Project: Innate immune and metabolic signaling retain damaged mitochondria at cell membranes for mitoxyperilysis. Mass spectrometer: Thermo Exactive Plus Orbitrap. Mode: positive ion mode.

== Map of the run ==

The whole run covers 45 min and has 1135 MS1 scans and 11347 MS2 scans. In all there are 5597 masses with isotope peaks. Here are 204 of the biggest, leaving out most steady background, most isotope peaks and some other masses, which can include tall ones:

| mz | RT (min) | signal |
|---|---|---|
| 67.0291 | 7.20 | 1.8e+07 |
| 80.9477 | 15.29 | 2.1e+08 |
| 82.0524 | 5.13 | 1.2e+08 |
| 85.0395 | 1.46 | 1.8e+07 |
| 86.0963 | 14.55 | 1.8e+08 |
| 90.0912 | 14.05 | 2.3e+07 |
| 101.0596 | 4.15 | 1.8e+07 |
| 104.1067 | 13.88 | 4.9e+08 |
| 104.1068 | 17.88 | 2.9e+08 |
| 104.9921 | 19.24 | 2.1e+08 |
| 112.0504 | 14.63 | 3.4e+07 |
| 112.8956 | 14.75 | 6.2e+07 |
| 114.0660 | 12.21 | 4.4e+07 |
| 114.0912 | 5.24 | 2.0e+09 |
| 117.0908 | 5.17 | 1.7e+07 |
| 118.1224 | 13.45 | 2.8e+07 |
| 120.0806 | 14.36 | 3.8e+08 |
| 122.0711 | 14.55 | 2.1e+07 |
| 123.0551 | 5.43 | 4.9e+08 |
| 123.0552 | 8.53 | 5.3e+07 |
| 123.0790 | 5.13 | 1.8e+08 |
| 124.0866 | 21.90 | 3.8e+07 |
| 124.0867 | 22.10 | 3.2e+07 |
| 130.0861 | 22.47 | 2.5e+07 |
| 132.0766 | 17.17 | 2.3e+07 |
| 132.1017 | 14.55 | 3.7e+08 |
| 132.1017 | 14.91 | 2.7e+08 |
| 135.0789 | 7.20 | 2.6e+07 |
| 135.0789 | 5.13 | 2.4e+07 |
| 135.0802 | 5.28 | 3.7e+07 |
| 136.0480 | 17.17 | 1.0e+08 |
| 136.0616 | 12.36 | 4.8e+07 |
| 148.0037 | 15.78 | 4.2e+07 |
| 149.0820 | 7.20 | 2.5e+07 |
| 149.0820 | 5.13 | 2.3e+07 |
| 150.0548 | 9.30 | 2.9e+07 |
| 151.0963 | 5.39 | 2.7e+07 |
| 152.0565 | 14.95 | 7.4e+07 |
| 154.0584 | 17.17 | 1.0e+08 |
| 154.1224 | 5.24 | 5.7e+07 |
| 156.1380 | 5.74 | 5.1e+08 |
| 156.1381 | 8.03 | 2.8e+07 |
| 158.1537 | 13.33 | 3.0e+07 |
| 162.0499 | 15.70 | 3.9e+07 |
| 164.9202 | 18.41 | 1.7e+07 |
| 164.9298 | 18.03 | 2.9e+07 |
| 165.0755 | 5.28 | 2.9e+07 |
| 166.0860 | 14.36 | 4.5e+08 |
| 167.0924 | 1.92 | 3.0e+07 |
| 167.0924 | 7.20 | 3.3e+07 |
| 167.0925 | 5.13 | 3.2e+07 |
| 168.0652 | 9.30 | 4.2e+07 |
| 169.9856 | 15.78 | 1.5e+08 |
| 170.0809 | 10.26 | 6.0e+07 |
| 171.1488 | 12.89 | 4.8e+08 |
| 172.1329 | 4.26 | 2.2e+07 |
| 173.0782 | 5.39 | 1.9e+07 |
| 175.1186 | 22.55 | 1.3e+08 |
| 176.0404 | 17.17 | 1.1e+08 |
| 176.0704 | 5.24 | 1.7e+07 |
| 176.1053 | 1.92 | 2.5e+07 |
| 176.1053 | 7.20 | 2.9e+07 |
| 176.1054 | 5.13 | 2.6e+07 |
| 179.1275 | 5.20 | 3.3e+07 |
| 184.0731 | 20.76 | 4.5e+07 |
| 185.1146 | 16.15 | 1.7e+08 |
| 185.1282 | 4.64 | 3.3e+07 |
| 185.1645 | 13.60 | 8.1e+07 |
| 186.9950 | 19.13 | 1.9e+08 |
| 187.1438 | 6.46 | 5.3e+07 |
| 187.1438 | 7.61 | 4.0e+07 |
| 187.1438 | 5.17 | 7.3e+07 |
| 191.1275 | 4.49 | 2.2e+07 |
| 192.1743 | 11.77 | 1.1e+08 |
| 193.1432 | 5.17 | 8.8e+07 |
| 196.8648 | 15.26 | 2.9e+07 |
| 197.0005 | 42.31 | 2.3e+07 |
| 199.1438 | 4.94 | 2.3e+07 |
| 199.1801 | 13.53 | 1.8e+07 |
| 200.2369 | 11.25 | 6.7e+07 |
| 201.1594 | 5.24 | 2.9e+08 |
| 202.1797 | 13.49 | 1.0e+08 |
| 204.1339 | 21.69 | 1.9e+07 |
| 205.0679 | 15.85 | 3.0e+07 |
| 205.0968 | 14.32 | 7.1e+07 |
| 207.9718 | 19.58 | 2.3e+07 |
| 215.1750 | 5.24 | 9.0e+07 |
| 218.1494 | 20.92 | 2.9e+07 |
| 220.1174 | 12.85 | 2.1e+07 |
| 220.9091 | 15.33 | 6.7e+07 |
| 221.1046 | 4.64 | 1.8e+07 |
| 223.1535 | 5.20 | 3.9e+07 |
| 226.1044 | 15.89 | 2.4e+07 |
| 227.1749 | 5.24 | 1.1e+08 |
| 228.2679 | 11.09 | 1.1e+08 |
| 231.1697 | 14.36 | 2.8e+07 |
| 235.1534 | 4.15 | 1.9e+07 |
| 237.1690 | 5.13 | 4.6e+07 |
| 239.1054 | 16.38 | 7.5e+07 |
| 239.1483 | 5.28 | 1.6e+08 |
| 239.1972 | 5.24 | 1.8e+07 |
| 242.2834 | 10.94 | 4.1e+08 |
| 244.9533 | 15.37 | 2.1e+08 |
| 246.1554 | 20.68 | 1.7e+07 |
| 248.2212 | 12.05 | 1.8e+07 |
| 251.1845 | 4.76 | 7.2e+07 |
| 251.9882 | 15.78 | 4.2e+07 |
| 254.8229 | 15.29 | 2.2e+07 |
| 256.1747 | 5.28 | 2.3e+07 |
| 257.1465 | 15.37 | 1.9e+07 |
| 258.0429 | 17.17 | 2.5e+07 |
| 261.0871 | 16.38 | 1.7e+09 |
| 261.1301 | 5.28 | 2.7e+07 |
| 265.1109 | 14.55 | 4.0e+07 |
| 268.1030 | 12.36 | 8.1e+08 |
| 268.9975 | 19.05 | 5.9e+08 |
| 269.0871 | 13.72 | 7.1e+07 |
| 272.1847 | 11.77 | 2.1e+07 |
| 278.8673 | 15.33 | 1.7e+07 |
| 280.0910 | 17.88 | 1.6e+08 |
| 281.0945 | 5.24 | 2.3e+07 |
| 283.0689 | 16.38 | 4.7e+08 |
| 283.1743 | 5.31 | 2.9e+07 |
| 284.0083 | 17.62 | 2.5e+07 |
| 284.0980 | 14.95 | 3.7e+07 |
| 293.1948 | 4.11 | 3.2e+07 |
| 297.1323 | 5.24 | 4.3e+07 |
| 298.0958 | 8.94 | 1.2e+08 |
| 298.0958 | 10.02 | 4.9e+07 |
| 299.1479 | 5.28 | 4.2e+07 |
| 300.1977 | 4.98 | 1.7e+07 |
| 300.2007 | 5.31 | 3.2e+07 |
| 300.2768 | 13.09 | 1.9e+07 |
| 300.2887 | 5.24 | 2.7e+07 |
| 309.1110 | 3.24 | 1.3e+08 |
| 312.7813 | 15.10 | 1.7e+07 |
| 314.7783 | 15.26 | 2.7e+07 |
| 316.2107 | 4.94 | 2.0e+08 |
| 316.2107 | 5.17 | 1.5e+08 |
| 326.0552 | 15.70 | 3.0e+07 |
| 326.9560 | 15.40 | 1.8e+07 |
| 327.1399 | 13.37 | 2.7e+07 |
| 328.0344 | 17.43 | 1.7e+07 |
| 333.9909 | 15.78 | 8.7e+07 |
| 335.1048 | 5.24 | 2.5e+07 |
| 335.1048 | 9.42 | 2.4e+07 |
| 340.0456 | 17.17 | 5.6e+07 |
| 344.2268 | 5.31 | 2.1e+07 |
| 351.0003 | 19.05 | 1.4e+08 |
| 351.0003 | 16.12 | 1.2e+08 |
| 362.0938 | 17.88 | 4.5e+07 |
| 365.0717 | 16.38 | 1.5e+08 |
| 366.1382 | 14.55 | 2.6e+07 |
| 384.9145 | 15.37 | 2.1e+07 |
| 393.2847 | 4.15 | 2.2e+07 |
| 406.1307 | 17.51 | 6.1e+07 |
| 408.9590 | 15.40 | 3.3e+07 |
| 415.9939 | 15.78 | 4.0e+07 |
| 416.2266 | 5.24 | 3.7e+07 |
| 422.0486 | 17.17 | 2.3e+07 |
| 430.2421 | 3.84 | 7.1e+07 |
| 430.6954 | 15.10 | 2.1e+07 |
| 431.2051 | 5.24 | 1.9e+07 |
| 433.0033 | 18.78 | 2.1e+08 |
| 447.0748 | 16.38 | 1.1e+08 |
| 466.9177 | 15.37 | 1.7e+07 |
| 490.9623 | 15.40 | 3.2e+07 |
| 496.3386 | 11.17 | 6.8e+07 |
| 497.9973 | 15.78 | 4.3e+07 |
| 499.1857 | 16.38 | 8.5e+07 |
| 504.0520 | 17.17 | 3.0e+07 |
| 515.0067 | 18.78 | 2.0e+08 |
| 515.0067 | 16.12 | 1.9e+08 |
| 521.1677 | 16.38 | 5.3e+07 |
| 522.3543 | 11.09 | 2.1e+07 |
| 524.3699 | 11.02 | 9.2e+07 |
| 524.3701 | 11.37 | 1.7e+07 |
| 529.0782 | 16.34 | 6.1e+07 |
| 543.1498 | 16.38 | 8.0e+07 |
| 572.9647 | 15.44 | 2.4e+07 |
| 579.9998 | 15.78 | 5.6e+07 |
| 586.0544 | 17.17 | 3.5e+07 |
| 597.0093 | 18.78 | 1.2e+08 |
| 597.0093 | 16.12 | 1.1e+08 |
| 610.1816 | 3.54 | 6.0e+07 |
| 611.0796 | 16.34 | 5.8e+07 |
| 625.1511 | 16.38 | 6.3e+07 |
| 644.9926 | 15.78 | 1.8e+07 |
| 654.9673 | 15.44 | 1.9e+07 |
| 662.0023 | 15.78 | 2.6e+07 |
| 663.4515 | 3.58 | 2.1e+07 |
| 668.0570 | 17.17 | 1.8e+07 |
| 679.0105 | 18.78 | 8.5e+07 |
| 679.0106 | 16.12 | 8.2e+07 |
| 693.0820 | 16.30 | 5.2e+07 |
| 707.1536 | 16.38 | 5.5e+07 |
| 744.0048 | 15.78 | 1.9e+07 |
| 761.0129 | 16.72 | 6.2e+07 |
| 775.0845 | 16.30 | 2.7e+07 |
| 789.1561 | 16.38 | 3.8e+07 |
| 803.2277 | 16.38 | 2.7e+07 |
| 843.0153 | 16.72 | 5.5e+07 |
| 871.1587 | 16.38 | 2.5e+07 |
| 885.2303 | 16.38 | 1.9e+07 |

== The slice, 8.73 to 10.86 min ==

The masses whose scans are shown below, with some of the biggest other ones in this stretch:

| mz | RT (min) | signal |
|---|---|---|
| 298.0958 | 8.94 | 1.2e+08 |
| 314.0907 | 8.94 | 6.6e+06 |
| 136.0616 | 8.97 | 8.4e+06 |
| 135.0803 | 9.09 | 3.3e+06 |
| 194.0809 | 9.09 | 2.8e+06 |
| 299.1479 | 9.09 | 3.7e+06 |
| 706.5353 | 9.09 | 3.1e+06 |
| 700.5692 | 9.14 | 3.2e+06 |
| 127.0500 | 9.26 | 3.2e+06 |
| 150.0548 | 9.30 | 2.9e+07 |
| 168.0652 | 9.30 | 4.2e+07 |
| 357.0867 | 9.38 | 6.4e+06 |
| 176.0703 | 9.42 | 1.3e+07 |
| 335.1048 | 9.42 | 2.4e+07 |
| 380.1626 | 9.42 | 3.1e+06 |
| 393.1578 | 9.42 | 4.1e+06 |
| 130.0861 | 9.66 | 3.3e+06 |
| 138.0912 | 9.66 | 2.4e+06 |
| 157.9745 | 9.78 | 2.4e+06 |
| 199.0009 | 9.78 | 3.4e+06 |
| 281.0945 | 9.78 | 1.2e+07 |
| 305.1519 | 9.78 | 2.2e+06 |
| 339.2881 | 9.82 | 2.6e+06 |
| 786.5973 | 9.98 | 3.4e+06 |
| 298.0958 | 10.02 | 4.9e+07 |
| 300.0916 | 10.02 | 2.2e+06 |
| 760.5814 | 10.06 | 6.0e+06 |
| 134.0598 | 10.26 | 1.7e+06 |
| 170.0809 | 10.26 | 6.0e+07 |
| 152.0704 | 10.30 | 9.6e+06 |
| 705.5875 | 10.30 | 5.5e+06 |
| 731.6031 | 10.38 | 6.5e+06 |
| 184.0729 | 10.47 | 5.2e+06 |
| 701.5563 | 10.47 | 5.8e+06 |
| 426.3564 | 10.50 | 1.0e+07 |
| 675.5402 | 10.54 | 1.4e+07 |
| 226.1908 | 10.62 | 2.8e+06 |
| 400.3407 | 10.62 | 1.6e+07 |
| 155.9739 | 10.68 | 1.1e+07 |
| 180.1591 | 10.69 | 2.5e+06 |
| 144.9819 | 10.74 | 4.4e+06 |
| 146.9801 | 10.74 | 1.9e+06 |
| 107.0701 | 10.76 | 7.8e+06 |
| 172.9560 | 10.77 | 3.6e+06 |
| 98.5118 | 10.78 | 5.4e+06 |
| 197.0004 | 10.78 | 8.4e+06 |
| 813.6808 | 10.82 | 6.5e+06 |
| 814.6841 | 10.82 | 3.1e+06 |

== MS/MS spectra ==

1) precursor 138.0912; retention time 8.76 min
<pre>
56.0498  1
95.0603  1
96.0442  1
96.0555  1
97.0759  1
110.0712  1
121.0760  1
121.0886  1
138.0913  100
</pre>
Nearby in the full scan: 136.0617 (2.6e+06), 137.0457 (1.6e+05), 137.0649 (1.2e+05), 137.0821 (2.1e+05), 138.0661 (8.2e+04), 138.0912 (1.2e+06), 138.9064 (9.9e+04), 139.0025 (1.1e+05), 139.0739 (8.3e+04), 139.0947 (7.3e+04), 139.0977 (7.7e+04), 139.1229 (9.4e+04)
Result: The ion is C8H12NO+. A better scan would help confirm this.

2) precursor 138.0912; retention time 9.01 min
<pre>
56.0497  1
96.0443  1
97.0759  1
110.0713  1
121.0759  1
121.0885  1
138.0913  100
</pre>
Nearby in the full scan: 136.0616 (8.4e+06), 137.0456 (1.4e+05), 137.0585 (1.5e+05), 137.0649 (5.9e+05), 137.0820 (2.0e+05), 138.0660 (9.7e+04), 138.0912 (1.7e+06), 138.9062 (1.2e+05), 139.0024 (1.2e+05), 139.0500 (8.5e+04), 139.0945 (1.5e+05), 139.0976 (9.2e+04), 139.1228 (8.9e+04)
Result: The ion is C8H12NO+. (p = 0.92).
Peak assignments:
  56.0497 C3H6N+ loss of C5H6O
  96.0443 C5H6NO+ loss of C3H6
  121.0885 C8H11N+•
  138.0913 precursor
Structure candidates for C8H12NO [M]+, most likely first:
  1-hydroxy-3,4,5-trimethylpyridin-1-ium, Cc1c[n+](O)cc(C)c1C, p=21%
  1-hydroxy-2,3,6-trimethylpyridin-1-ium, Cc1ccc(C)[n+](O)c1C, p=6%
  CCc1ccc(C)[n+](O)c1 (in silico), p=5%
  other, p=68%

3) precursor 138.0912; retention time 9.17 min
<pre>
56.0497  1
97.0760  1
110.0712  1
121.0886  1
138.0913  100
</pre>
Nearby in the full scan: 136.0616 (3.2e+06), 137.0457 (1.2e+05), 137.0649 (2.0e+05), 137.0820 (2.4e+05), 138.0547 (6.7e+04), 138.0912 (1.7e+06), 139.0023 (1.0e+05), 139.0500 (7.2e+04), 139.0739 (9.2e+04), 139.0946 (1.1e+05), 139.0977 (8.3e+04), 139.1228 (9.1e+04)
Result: Likely formula C8H11NO ([M+H]+, ion C8H12NO+). (p = 0.77).
Peak assignments:
  56.0497 C3H6N+ loss of C5H6O
  121.0886 C8H11N+•
  138.0913 precursor
Structure candidates for C8H11NO [M+H]+, most likely first:
  N,N-Dimethylaniline N-oxide, C[N+](C)([O-])c1ccccc1, p=11%
  other, p=89%

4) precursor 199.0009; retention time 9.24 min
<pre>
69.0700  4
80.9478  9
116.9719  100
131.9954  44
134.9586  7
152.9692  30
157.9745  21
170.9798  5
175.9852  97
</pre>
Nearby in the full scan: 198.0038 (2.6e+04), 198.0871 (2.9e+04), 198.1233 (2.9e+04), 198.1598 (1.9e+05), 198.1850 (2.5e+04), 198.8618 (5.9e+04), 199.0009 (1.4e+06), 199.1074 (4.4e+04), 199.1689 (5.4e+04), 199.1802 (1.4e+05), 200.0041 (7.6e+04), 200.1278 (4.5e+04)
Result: Likely inorganic or metal-containing ion. (p = 0.80)

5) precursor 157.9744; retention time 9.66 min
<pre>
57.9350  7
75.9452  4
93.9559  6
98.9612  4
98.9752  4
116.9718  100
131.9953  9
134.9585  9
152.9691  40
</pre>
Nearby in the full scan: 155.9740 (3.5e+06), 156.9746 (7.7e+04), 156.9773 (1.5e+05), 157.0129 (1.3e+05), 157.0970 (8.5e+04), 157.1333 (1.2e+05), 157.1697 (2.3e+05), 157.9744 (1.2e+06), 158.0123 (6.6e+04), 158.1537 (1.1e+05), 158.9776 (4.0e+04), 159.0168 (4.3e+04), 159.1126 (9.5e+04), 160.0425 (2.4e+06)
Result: Likely inorganic or metal-containing ion. (p = 0.80)

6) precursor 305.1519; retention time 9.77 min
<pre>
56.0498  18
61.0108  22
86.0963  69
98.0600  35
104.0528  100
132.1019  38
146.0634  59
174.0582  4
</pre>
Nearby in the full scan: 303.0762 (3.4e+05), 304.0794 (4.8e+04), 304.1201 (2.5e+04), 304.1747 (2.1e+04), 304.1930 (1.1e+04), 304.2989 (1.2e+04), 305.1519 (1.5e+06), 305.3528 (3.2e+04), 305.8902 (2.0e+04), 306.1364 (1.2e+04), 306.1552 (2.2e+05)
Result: [M+H]+ of C13H24N2O4S; a weak lead is N-acetyl-methionyl-leucine, CSCCC(NC(C)=O)C(=O)NC(CC(C)C)C(=O)O or something close to it. (p = 0.51). Likely class: Carboxylic acids and derivatives.
Peak assignments:
  56.0498 C3H6N+
  61.0108 C2H5S+
  86.0963 C5H12N+
  98.0600 C5H8NO+
  104.0528 C4H10NS+
  132.1019 C6H14NO2+ loss of C7H11NO2S
  146.0634 C6H12NOS+ loss of C7H13NO3
  174.0582 C7H12NO2S+ loss of C6H13NO2
Structure candidates for C13H24N2O4S [M+H]+, most likely first:
  N-acetyl-methionyl-leucine, CSCCC(NC(C)=O)C(=O)NC(CC(C)C)C(=O)O, p=42%
  N-acetyl-methionyl-isoleucine, CCC(C)C(NC(=O)C(CCSC)NC(C)=O)C(=O)O, p=10%
  other, p=48%

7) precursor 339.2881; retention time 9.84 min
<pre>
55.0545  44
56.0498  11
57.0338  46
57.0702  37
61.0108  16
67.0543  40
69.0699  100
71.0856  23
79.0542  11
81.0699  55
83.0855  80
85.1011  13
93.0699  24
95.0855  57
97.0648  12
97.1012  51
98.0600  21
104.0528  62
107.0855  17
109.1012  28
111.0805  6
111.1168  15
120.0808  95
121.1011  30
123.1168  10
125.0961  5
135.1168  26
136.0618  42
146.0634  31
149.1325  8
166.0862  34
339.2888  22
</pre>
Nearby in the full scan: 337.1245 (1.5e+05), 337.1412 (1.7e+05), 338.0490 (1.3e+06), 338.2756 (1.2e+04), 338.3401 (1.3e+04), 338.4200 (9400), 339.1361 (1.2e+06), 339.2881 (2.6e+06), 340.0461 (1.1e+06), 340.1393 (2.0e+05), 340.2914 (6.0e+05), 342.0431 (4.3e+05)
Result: Low-mass fragments fit 149.1325 C11H17+, 136.0618 C5H6N5+, 135.1168 C10H15+, 125.0961 C8H13O+, 123.1168 C9H15+, 121.1011 C9H13+, 120.0808 C8H10N+, 111.1168 C8H15+, 111.0805 C7H11O+, 109.1012 C8H13+, 107.0855 C8H11+, 98.0600 C5H8NO+, 97.1012 C7H13+, 97.0648 C6H9O+, 95.0855 C7H11+, 93.0699 C7H9+, 85.1011 C6H13+, 83.0855 C6H11+, 81.0699 C6H9+, 79.0542 C6H7+, 71.0856 C5H11+, 69.0699 C5H9+, 67.0543 C5H7+, 57.0702 C4H9+, 57.0338 C3H5O+, 56.0498 C3H6N+, 55.0545 C4H7+.

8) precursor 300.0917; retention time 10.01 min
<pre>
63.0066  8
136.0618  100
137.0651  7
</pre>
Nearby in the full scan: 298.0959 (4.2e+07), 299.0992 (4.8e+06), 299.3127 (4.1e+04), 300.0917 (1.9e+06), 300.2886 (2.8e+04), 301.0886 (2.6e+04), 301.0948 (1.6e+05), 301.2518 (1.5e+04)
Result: [M+H]+ of C11H15N5O3S; best candidate, uncertain: 5'-methylthioadenosine, CSCC1OC(n2cnc3c(N)ncnc32)C(O)C1O. The selected precursor is its M+2 isotope peak. (p = 0.55)

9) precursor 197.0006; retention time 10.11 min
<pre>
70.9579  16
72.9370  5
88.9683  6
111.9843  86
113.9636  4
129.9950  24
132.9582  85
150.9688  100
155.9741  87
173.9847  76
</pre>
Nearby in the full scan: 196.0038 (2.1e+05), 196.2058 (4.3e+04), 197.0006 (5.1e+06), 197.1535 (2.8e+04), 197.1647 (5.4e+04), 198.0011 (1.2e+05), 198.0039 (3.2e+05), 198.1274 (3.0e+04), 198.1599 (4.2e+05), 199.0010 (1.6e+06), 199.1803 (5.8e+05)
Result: Likely inorganic or metal-containing ion. (p = 0.80)

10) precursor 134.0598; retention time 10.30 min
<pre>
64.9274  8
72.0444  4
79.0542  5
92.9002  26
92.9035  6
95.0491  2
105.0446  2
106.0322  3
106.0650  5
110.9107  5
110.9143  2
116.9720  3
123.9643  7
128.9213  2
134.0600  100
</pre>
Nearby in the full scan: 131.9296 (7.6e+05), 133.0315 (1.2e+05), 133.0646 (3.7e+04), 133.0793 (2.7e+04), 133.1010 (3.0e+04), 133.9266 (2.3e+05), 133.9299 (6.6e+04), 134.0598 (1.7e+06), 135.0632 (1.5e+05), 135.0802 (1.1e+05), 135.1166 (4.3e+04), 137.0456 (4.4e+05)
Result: The ion is C8H8NO+. This ion alone may not settle the call.

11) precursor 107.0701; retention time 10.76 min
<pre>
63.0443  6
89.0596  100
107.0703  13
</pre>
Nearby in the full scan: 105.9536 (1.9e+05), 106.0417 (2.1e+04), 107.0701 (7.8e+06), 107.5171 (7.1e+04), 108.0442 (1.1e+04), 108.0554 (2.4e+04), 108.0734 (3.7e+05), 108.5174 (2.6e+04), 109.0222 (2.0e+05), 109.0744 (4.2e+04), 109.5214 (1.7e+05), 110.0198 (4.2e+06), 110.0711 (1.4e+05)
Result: [M+H]+ of C4H10O3; a weak lead is Diethylene glycol, OCCOCCO or something close to it. (p = 0.52). Likely class: Organooxygen compounds.
Peak assignments:
  63.0443 C2H7O2+ loss of C2H4O
  89.0596 C4H9O2+ loss of H2O
  107.0703 precursor
Structure candidates for C4H10O3 [M+H]+, most likely first:
  Diethylene glycol, OCCOCCO, p=47%
  other, p=53%

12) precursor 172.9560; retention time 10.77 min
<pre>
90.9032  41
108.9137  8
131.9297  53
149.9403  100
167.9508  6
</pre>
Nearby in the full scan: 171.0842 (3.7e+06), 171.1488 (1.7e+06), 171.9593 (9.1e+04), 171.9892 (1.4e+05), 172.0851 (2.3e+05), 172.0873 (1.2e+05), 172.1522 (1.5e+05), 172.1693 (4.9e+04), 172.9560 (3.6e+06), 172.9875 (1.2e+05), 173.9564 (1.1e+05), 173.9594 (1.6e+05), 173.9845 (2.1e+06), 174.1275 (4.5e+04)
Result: Likely inorganic or metal-containing ion. (p = 0.80)

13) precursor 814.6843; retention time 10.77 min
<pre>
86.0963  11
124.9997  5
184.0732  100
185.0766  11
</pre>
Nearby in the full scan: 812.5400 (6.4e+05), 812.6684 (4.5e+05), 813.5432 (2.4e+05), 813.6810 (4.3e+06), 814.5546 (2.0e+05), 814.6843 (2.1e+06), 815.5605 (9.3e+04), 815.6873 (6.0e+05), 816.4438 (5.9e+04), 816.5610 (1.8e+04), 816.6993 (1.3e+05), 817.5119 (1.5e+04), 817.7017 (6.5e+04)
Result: Lipid SM 42:2;O2 (C47H93N2O6P, [M+H]+); chains and positions are not fixed. The selected precursor is its M+1 isotope peak. (p = 0.93)

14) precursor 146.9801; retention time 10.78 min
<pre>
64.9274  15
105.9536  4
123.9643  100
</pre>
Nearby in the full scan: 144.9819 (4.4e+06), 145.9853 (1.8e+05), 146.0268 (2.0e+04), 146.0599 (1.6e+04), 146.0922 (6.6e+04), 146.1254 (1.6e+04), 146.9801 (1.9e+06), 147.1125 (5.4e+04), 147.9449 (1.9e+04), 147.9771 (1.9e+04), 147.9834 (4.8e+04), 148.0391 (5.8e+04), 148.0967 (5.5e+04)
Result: Likely magnesium adduct ion: MgC2H4N2O2Cl+. (p = 0.69)

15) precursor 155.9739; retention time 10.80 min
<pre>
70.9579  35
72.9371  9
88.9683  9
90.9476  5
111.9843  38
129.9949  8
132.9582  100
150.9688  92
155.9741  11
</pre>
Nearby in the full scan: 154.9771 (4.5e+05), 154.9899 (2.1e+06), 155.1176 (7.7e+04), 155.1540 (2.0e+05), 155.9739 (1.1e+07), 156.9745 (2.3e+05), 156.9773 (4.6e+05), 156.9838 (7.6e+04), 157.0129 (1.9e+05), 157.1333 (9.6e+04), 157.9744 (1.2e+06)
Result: Likely inorganic or metal-containing ion. (p = 0.80)

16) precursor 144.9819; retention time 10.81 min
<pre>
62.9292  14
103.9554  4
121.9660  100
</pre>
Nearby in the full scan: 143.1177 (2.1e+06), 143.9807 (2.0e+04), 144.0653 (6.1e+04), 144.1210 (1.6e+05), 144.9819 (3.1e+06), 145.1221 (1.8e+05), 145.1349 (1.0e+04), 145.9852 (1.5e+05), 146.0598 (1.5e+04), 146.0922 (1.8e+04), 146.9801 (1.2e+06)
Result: Likely inorganic or metal-containing ion. A better scan would help confirm this. (p = 0.78)

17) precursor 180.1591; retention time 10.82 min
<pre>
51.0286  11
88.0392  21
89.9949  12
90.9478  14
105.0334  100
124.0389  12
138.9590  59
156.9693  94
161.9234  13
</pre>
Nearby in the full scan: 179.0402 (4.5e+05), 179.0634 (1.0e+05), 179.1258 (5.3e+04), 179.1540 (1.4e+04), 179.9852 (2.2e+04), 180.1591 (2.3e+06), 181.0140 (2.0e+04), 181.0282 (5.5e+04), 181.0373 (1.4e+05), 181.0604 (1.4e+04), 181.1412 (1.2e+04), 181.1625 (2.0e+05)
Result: No confident match or formula.

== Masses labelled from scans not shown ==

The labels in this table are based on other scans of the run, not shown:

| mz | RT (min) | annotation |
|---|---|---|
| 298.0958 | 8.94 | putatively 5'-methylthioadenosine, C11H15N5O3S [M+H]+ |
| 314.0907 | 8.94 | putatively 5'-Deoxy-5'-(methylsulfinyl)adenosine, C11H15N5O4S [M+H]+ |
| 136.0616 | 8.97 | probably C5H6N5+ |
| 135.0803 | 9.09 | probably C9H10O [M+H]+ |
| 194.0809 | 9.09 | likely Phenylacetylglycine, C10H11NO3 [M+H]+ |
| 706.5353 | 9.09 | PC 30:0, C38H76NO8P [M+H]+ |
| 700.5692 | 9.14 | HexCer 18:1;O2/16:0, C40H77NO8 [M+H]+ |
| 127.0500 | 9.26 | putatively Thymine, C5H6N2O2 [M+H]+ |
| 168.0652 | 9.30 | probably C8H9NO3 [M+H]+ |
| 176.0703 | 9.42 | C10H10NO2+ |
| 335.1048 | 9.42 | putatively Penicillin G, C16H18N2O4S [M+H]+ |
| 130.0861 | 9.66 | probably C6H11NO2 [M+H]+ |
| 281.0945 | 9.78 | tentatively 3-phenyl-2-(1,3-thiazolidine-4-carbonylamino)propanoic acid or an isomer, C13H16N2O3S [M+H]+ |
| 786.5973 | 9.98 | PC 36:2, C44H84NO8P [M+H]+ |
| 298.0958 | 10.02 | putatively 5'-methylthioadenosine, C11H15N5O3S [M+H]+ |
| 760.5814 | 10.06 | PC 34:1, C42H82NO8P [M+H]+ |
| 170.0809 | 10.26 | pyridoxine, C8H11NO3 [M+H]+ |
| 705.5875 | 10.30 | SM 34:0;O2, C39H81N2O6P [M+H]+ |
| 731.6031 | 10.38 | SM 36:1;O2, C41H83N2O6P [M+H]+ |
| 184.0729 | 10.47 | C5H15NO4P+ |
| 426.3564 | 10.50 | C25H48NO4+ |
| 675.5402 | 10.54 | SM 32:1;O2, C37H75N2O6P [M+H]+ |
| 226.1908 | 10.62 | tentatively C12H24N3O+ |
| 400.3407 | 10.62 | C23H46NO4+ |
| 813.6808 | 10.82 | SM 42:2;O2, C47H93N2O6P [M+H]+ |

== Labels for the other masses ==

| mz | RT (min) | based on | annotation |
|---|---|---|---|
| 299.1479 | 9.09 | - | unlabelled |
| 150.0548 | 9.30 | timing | probably [M+H-H2O]+ of the molecule that gives 168.0652 (C8H9NO3) |
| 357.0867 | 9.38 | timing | probably [M+Na]+ of the molecule that gives 335.1048 (putatively Penicillin G) |
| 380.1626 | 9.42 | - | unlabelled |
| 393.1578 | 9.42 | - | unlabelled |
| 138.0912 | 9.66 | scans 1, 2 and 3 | probably C8H11NO [M+H]+ |
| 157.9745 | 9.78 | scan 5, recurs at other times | probably an inorganic or metal-containing ion (perhaps background, or a peak's tail) |
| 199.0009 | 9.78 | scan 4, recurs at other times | probably an inorganic or metal-containing ion (perhaps background, or a peak's tail) |
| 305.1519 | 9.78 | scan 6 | tentatively N-acetyl-methionyl-leucine or an isomer, C13H24N2O4S [M+H]+ |
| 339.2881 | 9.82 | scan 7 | unlabelled |
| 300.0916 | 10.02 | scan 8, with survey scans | probably an isotope peak of 298.0958 |
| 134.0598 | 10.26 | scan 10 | probably C8H8NO+ |
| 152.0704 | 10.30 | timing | probably [M+H-H2O]+ of the molecule that gives 170.0809 (pyridoxine) |
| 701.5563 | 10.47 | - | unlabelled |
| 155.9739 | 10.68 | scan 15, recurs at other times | probably an inorganic or metal-containing ion (perhaps background, or a peak's tail) |
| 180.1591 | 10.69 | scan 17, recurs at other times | unlabelled (perhaps background, or a peak's tail) |
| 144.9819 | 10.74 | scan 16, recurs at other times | probably an inorganic or metal-containing ion (perhaps background, or a peak's tail) |
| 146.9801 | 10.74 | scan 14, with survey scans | probably an isotope peak of 144.9819 |
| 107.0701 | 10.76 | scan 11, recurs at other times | tentatively Diethylene glycol or an isomer, C4H10O3 [M+H]+, usually a lab contaminant (perhaps background, or a peak's tail) |
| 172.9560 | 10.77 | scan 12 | probably an inorganic or metal-containing ion |
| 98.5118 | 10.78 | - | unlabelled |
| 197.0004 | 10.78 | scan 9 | probably an inorganic or metal-containing ion |
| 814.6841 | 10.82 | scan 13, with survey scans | probably an isotope peak of 813.6808 |

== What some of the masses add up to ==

- At 9.30 min, 2 masses probably come from one molecule, C8H9NO3: 168.0652 [M+H]+ and 150.0548 [M+H-H2O]+.
- At 9.42 min, 2 masses probably come from one molecule, putatively Penicillin G (C16H18N2O4S): 335.1048 [M+H]+ and 357.0867 [M+Na]+.
- At 10.26 min, 2 masses probably come from one molecule, pyridoxine (C8H11NO3): 170.0809 [M+H]+ and 152.0704 [M+H-H2O]+.